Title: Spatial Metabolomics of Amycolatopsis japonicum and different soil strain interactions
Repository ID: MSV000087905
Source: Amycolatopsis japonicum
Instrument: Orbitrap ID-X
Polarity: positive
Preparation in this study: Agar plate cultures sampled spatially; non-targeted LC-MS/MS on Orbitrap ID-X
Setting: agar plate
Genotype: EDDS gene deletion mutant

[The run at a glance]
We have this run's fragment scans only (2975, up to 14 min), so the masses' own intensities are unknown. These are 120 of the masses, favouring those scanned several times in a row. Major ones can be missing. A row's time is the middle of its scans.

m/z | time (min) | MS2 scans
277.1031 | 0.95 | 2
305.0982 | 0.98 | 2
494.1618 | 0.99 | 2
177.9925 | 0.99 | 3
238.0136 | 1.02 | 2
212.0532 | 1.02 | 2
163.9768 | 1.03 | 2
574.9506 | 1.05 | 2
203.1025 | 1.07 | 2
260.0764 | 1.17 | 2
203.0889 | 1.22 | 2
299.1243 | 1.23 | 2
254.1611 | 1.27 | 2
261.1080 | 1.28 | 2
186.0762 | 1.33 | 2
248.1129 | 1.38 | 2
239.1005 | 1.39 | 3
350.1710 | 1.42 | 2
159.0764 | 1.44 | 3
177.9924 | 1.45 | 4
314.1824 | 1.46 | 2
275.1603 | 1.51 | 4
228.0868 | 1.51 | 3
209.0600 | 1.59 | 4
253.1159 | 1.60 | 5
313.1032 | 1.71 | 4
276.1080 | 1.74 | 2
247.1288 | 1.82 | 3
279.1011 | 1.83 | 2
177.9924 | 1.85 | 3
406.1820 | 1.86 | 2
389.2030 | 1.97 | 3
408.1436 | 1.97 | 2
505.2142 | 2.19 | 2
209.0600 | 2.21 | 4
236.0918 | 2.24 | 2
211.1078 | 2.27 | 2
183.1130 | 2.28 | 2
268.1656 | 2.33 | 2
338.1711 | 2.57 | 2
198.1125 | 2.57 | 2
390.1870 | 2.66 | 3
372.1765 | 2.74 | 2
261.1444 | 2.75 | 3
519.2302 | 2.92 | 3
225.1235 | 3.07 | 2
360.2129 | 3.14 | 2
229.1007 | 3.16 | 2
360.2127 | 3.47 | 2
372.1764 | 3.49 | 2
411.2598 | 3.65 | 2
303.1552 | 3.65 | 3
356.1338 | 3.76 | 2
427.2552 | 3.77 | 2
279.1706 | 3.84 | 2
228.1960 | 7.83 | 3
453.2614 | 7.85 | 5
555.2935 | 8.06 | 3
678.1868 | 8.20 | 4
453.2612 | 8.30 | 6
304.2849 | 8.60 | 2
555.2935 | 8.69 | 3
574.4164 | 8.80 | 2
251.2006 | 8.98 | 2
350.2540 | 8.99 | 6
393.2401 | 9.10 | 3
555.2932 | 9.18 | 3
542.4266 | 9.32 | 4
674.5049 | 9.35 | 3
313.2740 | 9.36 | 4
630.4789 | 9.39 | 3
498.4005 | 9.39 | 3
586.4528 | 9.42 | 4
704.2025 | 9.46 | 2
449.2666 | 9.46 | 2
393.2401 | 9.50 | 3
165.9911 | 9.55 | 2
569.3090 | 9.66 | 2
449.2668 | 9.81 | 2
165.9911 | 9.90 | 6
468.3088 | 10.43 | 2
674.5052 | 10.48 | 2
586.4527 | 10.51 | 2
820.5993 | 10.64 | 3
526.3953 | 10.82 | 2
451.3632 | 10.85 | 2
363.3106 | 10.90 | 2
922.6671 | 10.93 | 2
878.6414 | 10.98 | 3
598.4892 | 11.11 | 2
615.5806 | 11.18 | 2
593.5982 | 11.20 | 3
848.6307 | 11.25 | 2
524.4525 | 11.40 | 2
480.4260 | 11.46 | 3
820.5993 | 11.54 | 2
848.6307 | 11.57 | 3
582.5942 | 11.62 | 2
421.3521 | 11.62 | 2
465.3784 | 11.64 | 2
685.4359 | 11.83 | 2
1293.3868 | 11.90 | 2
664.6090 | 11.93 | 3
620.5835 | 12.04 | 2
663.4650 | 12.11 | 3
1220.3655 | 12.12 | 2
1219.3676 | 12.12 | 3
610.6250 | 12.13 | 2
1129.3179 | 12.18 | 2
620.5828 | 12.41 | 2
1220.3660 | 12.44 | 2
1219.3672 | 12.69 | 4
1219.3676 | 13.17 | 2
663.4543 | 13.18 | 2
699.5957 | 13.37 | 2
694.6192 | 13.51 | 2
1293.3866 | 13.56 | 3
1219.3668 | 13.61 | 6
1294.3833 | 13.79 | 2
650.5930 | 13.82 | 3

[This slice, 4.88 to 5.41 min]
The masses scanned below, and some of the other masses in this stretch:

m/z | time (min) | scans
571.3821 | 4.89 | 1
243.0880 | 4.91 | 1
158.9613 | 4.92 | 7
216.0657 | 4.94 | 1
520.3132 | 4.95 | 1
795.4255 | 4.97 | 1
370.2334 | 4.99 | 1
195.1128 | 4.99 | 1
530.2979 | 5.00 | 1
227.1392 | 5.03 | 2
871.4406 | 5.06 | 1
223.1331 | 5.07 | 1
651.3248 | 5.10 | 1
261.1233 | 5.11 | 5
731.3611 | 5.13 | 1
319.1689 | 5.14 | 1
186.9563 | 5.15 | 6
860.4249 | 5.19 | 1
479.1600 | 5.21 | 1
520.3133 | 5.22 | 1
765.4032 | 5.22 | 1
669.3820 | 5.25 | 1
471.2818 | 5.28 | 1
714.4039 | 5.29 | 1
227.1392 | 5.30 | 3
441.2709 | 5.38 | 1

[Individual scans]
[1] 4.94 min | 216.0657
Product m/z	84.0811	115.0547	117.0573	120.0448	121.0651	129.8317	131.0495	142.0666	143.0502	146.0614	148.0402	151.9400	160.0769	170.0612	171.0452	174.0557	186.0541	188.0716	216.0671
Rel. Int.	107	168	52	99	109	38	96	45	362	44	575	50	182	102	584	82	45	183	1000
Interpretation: Mass differences fit C2H2O to 174.0557. Fragments with one fitting formula: 121.0651 C8H9O+.

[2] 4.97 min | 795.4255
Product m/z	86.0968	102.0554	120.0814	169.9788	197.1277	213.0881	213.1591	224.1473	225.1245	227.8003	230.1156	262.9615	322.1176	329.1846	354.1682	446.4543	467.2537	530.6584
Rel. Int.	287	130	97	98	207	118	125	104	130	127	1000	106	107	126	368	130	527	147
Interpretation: Likely formula C36H58N8O12 ([M+H]+, ion C36H59N8O12+). (p = 0.85). Likely class: Polypeptides.
Peaks: m/z 86.0968 C5H12N+; m/z 102.0554 C4H8NO2+; m/z 120.0814 C8H10N+; m/z 197.1277 C10H17N2O2+; m/z 213.0881 C10H9N6+; m/z 213.1591 C11H21N2O2+; m/z 322.1176 C18H16N3O3+; m/z 329.1846 C19H25N2O3+; m/z 354.1682 C19H22N4O3+•; m/z 467.2537 C27H35N2O5+

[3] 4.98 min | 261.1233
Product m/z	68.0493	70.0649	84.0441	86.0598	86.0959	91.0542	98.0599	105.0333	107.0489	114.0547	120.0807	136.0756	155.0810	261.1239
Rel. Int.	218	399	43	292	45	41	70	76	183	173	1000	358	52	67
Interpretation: The ion is C14H17N2O3+. (p = 1.00). Likely class: Carboxylic acids and derivatives.
Peaks: m/z 68.0493 C4H6N+ (loss of C10H11NO3); m/z 70.0649 C4H8N+ (loss of C10H9NO3); m/z 84.0441 C4H6NO+ (loss of C10H11NO2); m/z 86.0598 C4H8NO+ (loss of C10H9NO2); m/z 86.0959 C5H12N+ (loss of C9H5NO3); m/z 91.0542 C7H7+ (loss of C7H10N2O3); m/z 98.0599 C5H8NO+ (loss of C9H9NO2); m/z 105.0333 C7H5O+ (loss of C7H12N2O2); m/z 107.0489 C7H7O+ (loss of C7H10N2O2); m/z 114.0547 C5H8NO2+ (loss of C9H9NO); m/z 120.0807 C8H10N+ (loss of C6H7NO3); m/z 136.0756 C8H10NO+ (loss of C6H7NO2); m/z 155.0810 C7H11N2O2+ (loss of C7H6O); m/z 261.1239 C14H17N2O3+ (precursor)

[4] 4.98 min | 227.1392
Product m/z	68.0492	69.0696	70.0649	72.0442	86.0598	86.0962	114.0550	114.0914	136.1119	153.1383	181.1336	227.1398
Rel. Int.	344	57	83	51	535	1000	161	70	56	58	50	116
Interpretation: Level 3: C11H18N2O3 | [M+H]+ | cyclo(L-Leu-L-4-Hyp) or isomer | CC(C)CC1NC(=O)C2CC(O)CN2C1=O. Compound class: Organic acids and derivatives / Carboxylic acids and derivatives.
Peaks: m/z 68.0492 C4H6N+ (loss of C7H13NO3); m/z 86.0598 C4H8NO+ (loss of C7H11NO2); m/z 86.0962 C5H12N+ (loss of C6H7NO3); m/z 114.0550 C5H8NO2+ (loss of C6H11NO); m/z 114.0914 C6H12NO+ (loss of C5H7NO2); m/z 136.1119 C9H14N+ (loss of C2H5NO3); m/z 153.1383 C9H17N2+ (loss of C2H2O3); m/z 181.1336 C10H17N2O+ (loss of CH2O2); m/z 227.1398 C11H19N2O3+ (precursor)

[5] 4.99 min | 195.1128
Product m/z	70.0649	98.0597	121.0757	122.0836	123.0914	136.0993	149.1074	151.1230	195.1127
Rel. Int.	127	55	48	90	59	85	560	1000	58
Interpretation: Likely formula C10H14N2O2 ([M+H]+, ion C10H15N2O2+). (p = 0.89). Likely class: Diazines.
Peaks: m/z 70.0649 C4H8N+ (loss of C6H7NO2); m/z 98.0597 C5H8NO+ (loss of C5H7NO); m/z 121.0757 C7H9N2+ (loss of C3H6O2); m/z 123.0914 C7H11N2+ (loss of C3H4O2); m/z 149.1074 C9H13N2+ (loss of CH2O2); m/z 151.1230 C9H15N2+ (loss of CO2); m/z 195.1127 C10H15N2O2+ (precursor)

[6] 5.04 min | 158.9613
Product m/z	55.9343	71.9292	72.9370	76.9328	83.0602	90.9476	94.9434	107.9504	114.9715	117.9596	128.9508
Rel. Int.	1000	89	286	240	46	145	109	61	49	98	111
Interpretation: Reads as inorganic or metal-containing ion. (p = 0.80)

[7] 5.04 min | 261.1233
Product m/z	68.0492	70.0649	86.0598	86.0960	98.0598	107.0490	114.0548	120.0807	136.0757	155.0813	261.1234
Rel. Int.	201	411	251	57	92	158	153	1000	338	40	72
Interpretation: The ion is C14H17N2O3+. (p = 1.00). Likely class: Carboxylic acids and derivatives.
Peaks: m/z 68.0492 C4H6N+ (loss of C10H11NO3); m/z 70.0649 C4H8N+ (loss of C10H9NO3); m/z 86.0598 C4H8NO+ (loss of C10H9NO2); m/z 86.0960 C5H12N+ (loss of C9H5NO3); m/z 98.0598 C5H8NO+ (loss of C9H9NO2); m/z 107.0490 C7H7O+ (loss of C7H10N2O2); m/z 114.0548 C5H8NO2+ (loss of C9H9NO); m/z 120.0807 C8H10N+ (loss of C6H7NO3); m/z 136.0757 C8H10NO+ (loss of C6H7NO2); m/z 155.0813 C7H11N2O2+ (loss of C7H6O); m/z 261.1234 C14H17N2O3+ (precursor)

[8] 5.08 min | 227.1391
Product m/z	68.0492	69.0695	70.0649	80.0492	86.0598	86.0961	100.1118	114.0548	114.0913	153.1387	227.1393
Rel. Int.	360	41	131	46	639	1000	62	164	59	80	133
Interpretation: C11H18N2O3, [M+H]+: cyclo(L-Leu-L-4-Hyp) or an isomer (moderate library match). N1C(=O)C2CC(O)CN2C(=O)C1CC(C)C. (Carboxylic acids and derivatives).
Peaks: m/z 68.0492 C4H6N+ (loss of C7H13NO3); m/z 69.0695 C5H9+ (loss of C6H10N2O3); m/z 70.0649 C4H8N+ (loss of C7H11NO3); m/z 80.0492 C5H6N+ (loss of C6H13NO3); m/z 86.0598 C4H8NO+ (loss of C7H11NO2); m/z 86.0961 C5H12N+ (loss of C6H7NO3); m/z 114.0548 C5H8NO2+ (loss of C6H11NO); m/z 114.0913 C6H12NO+ (loss of C5H7NO2); m/z 153.1387 C9H17N2+ (loss of C2H2O3); m/z 227.1393 C11H19N2O3+ (precursor)

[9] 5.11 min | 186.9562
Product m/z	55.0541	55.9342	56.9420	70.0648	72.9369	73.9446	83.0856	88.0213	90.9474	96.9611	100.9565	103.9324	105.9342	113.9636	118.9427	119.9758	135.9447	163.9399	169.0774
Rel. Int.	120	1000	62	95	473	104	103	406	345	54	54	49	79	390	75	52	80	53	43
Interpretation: Reads as inorganic or metal-containing ion. (p = 0.80)

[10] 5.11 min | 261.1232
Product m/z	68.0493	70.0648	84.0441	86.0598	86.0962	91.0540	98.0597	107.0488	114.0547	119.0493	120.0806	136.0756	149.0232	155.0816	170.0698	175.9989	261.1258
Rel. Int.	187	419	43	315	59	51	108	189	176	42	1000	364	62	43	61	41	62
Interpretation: Likely formula C14H16N2O3 ([M+H]+, ion C14H17N2O3+). (p = 0.94). Likely class: Carboxylic acids and derivatives.
Peaks: m/z 68.0493 C4H6N+ (loss of C10H11NO3); m/z 70.0648 C4H8N+ (loss of C10H9NO3); m/z 84.0441 C4H6NO+ (loss of C10H11NO2); m/z 86.0598 C4H8NO+ (loss of C10H9NO2); m/z 86.0962 C5H12N+ (loss of C9H5NO3); m/z 91.0540 C7H7+ (loss of C7H10N2O3); m/z 98.0597 C5H8NO+ (loss of C9H9NO2); m/z 107.0488 C7H7O+ (loss of C7H10N2O2); m/z 114.0547 C5H8NO2+ (loss of C9H9NO); m/z 119.0493 C8H7O+ (loss of C6H10N2O2); m/z 120.0806 C8H10N+ (loss of C6H7NO3); m/z 136.0756 C8H10NO+ (loss of C6H7NO2); m/z 149.0232 C8H5O3+ (loss of C6H12N2); m/z 155.0816 C7H11N2O2+ (loss of C7H6O); m/z 261.1258 C14H17N2O3+ (precursor)

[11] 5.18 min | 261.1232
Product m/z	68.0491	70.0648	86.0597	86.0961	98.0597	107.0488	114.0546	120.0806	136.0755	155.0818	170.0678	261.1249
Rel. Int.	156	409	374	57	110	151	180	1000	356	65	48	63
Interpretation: The ion is C14H17N2O3+. (p = 1.00). Likely class: Carboxylic acids and derivatives.
Peaks: m/z 68.0491 C4H6N+ (loss of C10H11NO3); m/z 70.0648 C4H8N+ (loss of C10H9NO3); m/z 86.0597 C4H8NO+ (loss of C10H9NO2); m/z 86.0961 C5H12N+ (loss of C9H5NO3); m/z 98.0597 C5H8NO+ (loss of C9H9NO2); m/z 107.0488 C7H7O+ (loss of C7H10N2O2); m/z 114.0546 C5H8NO2+ (loss of C9H9NO); m/z 120.0806 C8H10N+ (loss of C6H7NO3); m/z 136.0755 C8H10NO+ (loss of C6H7NO2); m/z 155.0818 C7H11N2O2+ (loss of C7H6O); m/z 261.1249 C14H17N2O3+ (precursor)

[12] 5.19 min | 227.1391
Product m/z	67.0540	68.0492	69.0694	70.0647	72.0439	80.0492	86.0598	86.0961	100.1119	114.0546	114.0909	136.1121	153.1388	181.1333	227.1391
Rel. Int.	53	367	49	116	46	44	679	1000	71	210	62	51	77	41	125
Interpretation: C11H18N2O3, [M+H]+: cyclo(L-Leu-L-4-Hyp) or an isomer (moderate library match). CC(C)CC1NC(=O)C2CC(O)CN2C1=O. (Organic acids and derivatives / Carboxylic acids and derivatives).
Peaks: m/z 67.0540 C5H7+ (loss of C6H12N2O3); m/z 68.0492 C4H6N+ (loss of C7H13NO3); m/z 69.0694 C5H9+ (loss of C6H10N2O3); m/z 70.0647 C4H8N+ (loss of C7H11NO3); m/z 72.0439 C3H6NO+ (loss of C8H13NO2); m/z 80.0492 C5H6N+ (loss of C6H13NO3); m/z 86.0598 C4H8NO+ (loss of C7H11NO2); m/z 86.0961 C5H12N+ (loss of C6H7NO3); m/z 114.0546 C5H8NO2+ (loss of C6H11NO); m/z 114.0909 C6H12NO+ (loss of C5H7NO2); m/z 136.1121 C9H14N+ (loss of C2H5NO3); m/z 153.1388 C9H17N2+ (loss of C2H2O3); m/z 181.1333 C10H17N2O+ (loss of CH2O2); m/z 227.1391 C11H19N2O3+ (precursor)

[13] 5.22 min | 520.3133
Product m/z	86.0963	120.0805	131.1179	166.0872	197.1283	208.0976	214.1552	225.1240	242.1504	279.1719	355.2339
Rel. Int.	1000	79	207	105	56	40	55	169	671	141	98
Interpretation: Likely formula C26H41N5O6 ([M+H]+, ion C26H42N5O6+). (p = 1.00). Likely class: Polypeptides.
Structure candidates for C26H41N5O6 [M+H]+, most likely first: 0.09 CC(C)CC(N)C(=O)NC(CCC(N)=O)C(=O)NC(CC(C)C)C(=O)NC(Cc1ccccc1)C(=O)O (in silico); 0.03 CCC(C)C(NC(=O)C(CCC(N)=O)NC(=O)C(N)CC(C)C)C(=O)NC(Cc1ccccc1)C(=O)O (in silico); 0.88 none of these
Peaks: m/z 86.0963 C5H12N+; m/z 120.0805 C8H10N+; m/z 131.1179 C6H15N2O+; m/z 197.1283 C10H17N2O2+; m/z 214.1552 C10H20N3O2+; m/z 225.1240 C11H17N2O3+; m/z 242.1504 C11H20N3O3+; m/z 279.1719 C18H21N3+•; m/z 355.2339 C17H31N4O4+ (loss of C9H11NO2)

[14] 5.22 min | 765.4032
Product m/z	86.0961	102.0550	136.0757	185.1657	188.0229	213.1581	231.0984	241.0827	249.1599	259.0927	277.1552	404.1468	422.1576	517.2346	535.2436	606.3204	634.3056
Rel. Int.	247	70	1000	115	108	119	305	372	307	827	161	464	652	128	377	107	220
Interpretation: Fragments with one fitting formula: 136.0757 C8H10NO+, 102.0550 C4H8NO2+, 86.0961 C5H12N+. Often a marker: 136.0757 (tyrosine immonium), 86.0961 (leucine or isoleucine immonium); isomers are possible.

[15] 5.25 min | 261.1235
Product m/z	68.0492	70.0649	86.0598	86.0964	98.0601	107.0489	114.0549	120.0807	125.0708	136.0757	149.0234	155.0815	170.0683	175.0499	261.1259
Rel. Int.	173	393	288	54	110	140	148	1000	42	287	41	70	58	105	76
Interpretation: The ion is C14H17N2O3+. (p = 1.00). Likely class: Carboxylic acids and derivatives.
Peaks: m/z 68.0492 C4H6N+ (loss of C10H11NO3); m/z 70.0649 C4H8N+ (loss of C10H9NO3); m/z 86.0598 C4H8NO+ (loss of C10H9NO2); m/z 86.0964 C5H12N+ (loss of C9H5NO3); m/z 98.0601 C5H8NO+ (loss of C9H9NO2); m/z 107.0489 C7H7O+ (loss of C7H10N2O2); m/z 114.0549 C5H8NO2+ (loss of C9H9NO); m/z 120.0807 C8H10N+ (loss of C6H7NO3); m/z 125.0708 C6H9N2O+ (loss of C8H8O2); m/z 136.0757 C8H10NO+ (loss of C6H7NO2); m/z 149.0234 C8H5O3+ (loss of C6H12N2); m/z 155.0815 C7H11N2O2+ (loss of C7H6O); m/z 175.0499 C9H7N2O2+ (loss of C5H10O); m/z 261.1259 C14H17N2O3+ (precursor)

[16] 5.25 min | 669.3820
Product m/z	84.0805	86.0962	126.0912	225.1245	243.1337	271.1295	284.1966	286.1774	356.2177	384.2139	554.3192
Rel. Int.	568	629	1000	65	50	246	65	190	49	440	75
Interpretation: Fragments with one fitting formula: 126.0912 C7H12NO+, 86.0962 C5H12N+, 84.0805 C5H10N+. Often a marker: 86.0962 (leucine or isoleucine immonium), 84.0805 (lysine or pipecolate immonium); isomers are possible.

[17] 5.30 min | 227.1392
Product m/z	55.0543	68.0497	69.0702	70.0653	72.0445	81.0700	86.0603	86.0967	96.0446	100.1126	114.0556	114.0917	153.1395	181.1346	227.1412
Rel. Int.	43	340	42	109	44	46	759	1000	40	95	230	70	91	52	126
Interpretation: [M+H]+ of C11H18N2O3. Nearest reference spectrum cyclo(L-Leu-L-4-Hyp), CC(C)CC1NC(=O)C2CC(O)CN2C1=O; the fit is partial, so an isomer is as likely. Class: Organic acids and derivatives > Carboxylic acids and derivatives.
Peaks: m/z 68.0497 C4H6N+ (loss of C7H13NO3); m/z 86.0603 C4H8NO+ (loss of C7H11NO2); m/z 86.0967 C5H12N+ (loss of C6H7NO3); m/z 114.0556 C5H8NO2+ (loss of C6H11NO); m/z 114.0917 C6H12NO+ (loss of C5H7NO2); m/z 227.1412 C11H19N2O3+ (precursor)

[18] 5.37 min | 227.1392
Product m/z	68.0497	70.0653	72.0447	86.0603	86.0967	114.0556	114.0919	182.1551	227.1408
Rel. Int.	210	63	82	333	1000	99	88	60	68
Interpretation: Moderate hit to cyclo(L-Leu-L-4-Hyp), CC(C)CC1NC(=O)C2CC(O)CN2C1=O; C11H18N2O3 as [M+H]+. The formula is firmer than the structure. Compound class: Organic acids and derivatives / Carboxylic acids and derivatives.
Peaks: m/z 68.0497 C4H6N+ (loss of C7H13NO3); m/z 86.0603 C4H8NO+ (loss of C7H11NO2); m/z 86.0967 C5H12N+ (loss of C6H7NO3); m/z 114.0556 C5H8NO2+ (loss of C6H11NO); m/z 114.0919 C6H12NO+ (loss of C5H7NO2); m/z 227.1408 C11H19N2O3+ (precursor)

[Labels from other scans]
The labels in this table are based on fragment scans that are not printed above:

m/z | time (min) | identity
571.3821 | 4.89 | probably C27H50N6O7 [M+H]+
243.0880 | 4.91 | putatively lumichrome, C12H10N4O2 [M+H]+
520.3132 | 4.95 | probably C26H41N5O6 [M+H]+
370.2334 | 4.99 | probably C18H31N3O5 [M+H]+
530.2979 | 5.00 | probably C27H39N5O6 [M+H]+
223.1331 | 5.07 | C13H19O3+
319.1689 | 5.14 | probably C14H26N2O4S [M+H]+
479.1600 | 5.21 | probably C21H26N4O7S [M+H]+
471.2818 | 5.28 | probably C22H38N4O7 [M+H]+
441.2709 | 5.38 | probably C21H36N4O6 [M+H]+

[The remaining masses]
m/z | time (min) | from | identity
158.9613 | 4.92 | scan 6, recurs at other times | probably an inorganic or metal-containing ion (perhaps background, or a peak's tail)
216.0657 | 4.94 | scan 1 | not assigned
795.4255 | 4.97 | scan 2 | probably C36H58N8O12 [M+H]+
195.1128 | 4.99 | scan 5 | probably C10H14N2O2 [M+H]+
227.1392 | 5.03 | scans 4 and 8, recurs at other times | tentatively cyclo(L-Leu-L-4-Hyp) or an isomer, C11H18N2O3 [M+H]+ (perhaps background, or a peak's tail)
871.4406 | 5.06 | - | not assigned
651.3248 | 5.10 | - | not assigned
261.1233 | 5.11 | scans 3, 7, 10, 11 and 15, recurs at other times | probably C14H16N2O3 [M+H]+ (perhaps background, or a peak's tail)
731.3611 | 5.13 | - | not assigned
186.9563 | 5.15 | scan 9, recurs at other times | probably an inorganic or metal-containing ion (perhaps background, or a peak's tail)
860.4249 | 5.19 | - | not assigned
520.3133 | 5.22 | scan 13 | probably C26H41N5O6 [M+H]+
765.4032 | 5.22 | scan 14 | not assigned
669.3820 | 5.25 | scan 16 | not assigned
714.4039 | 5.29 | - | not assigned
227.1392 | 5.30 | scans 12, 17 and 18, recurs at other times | tentatively cyclo(L-Leu-L-4-Hyp) or an isomer, C11H18N2O3 [M+H]+ (perhaps background, or a peak's tail)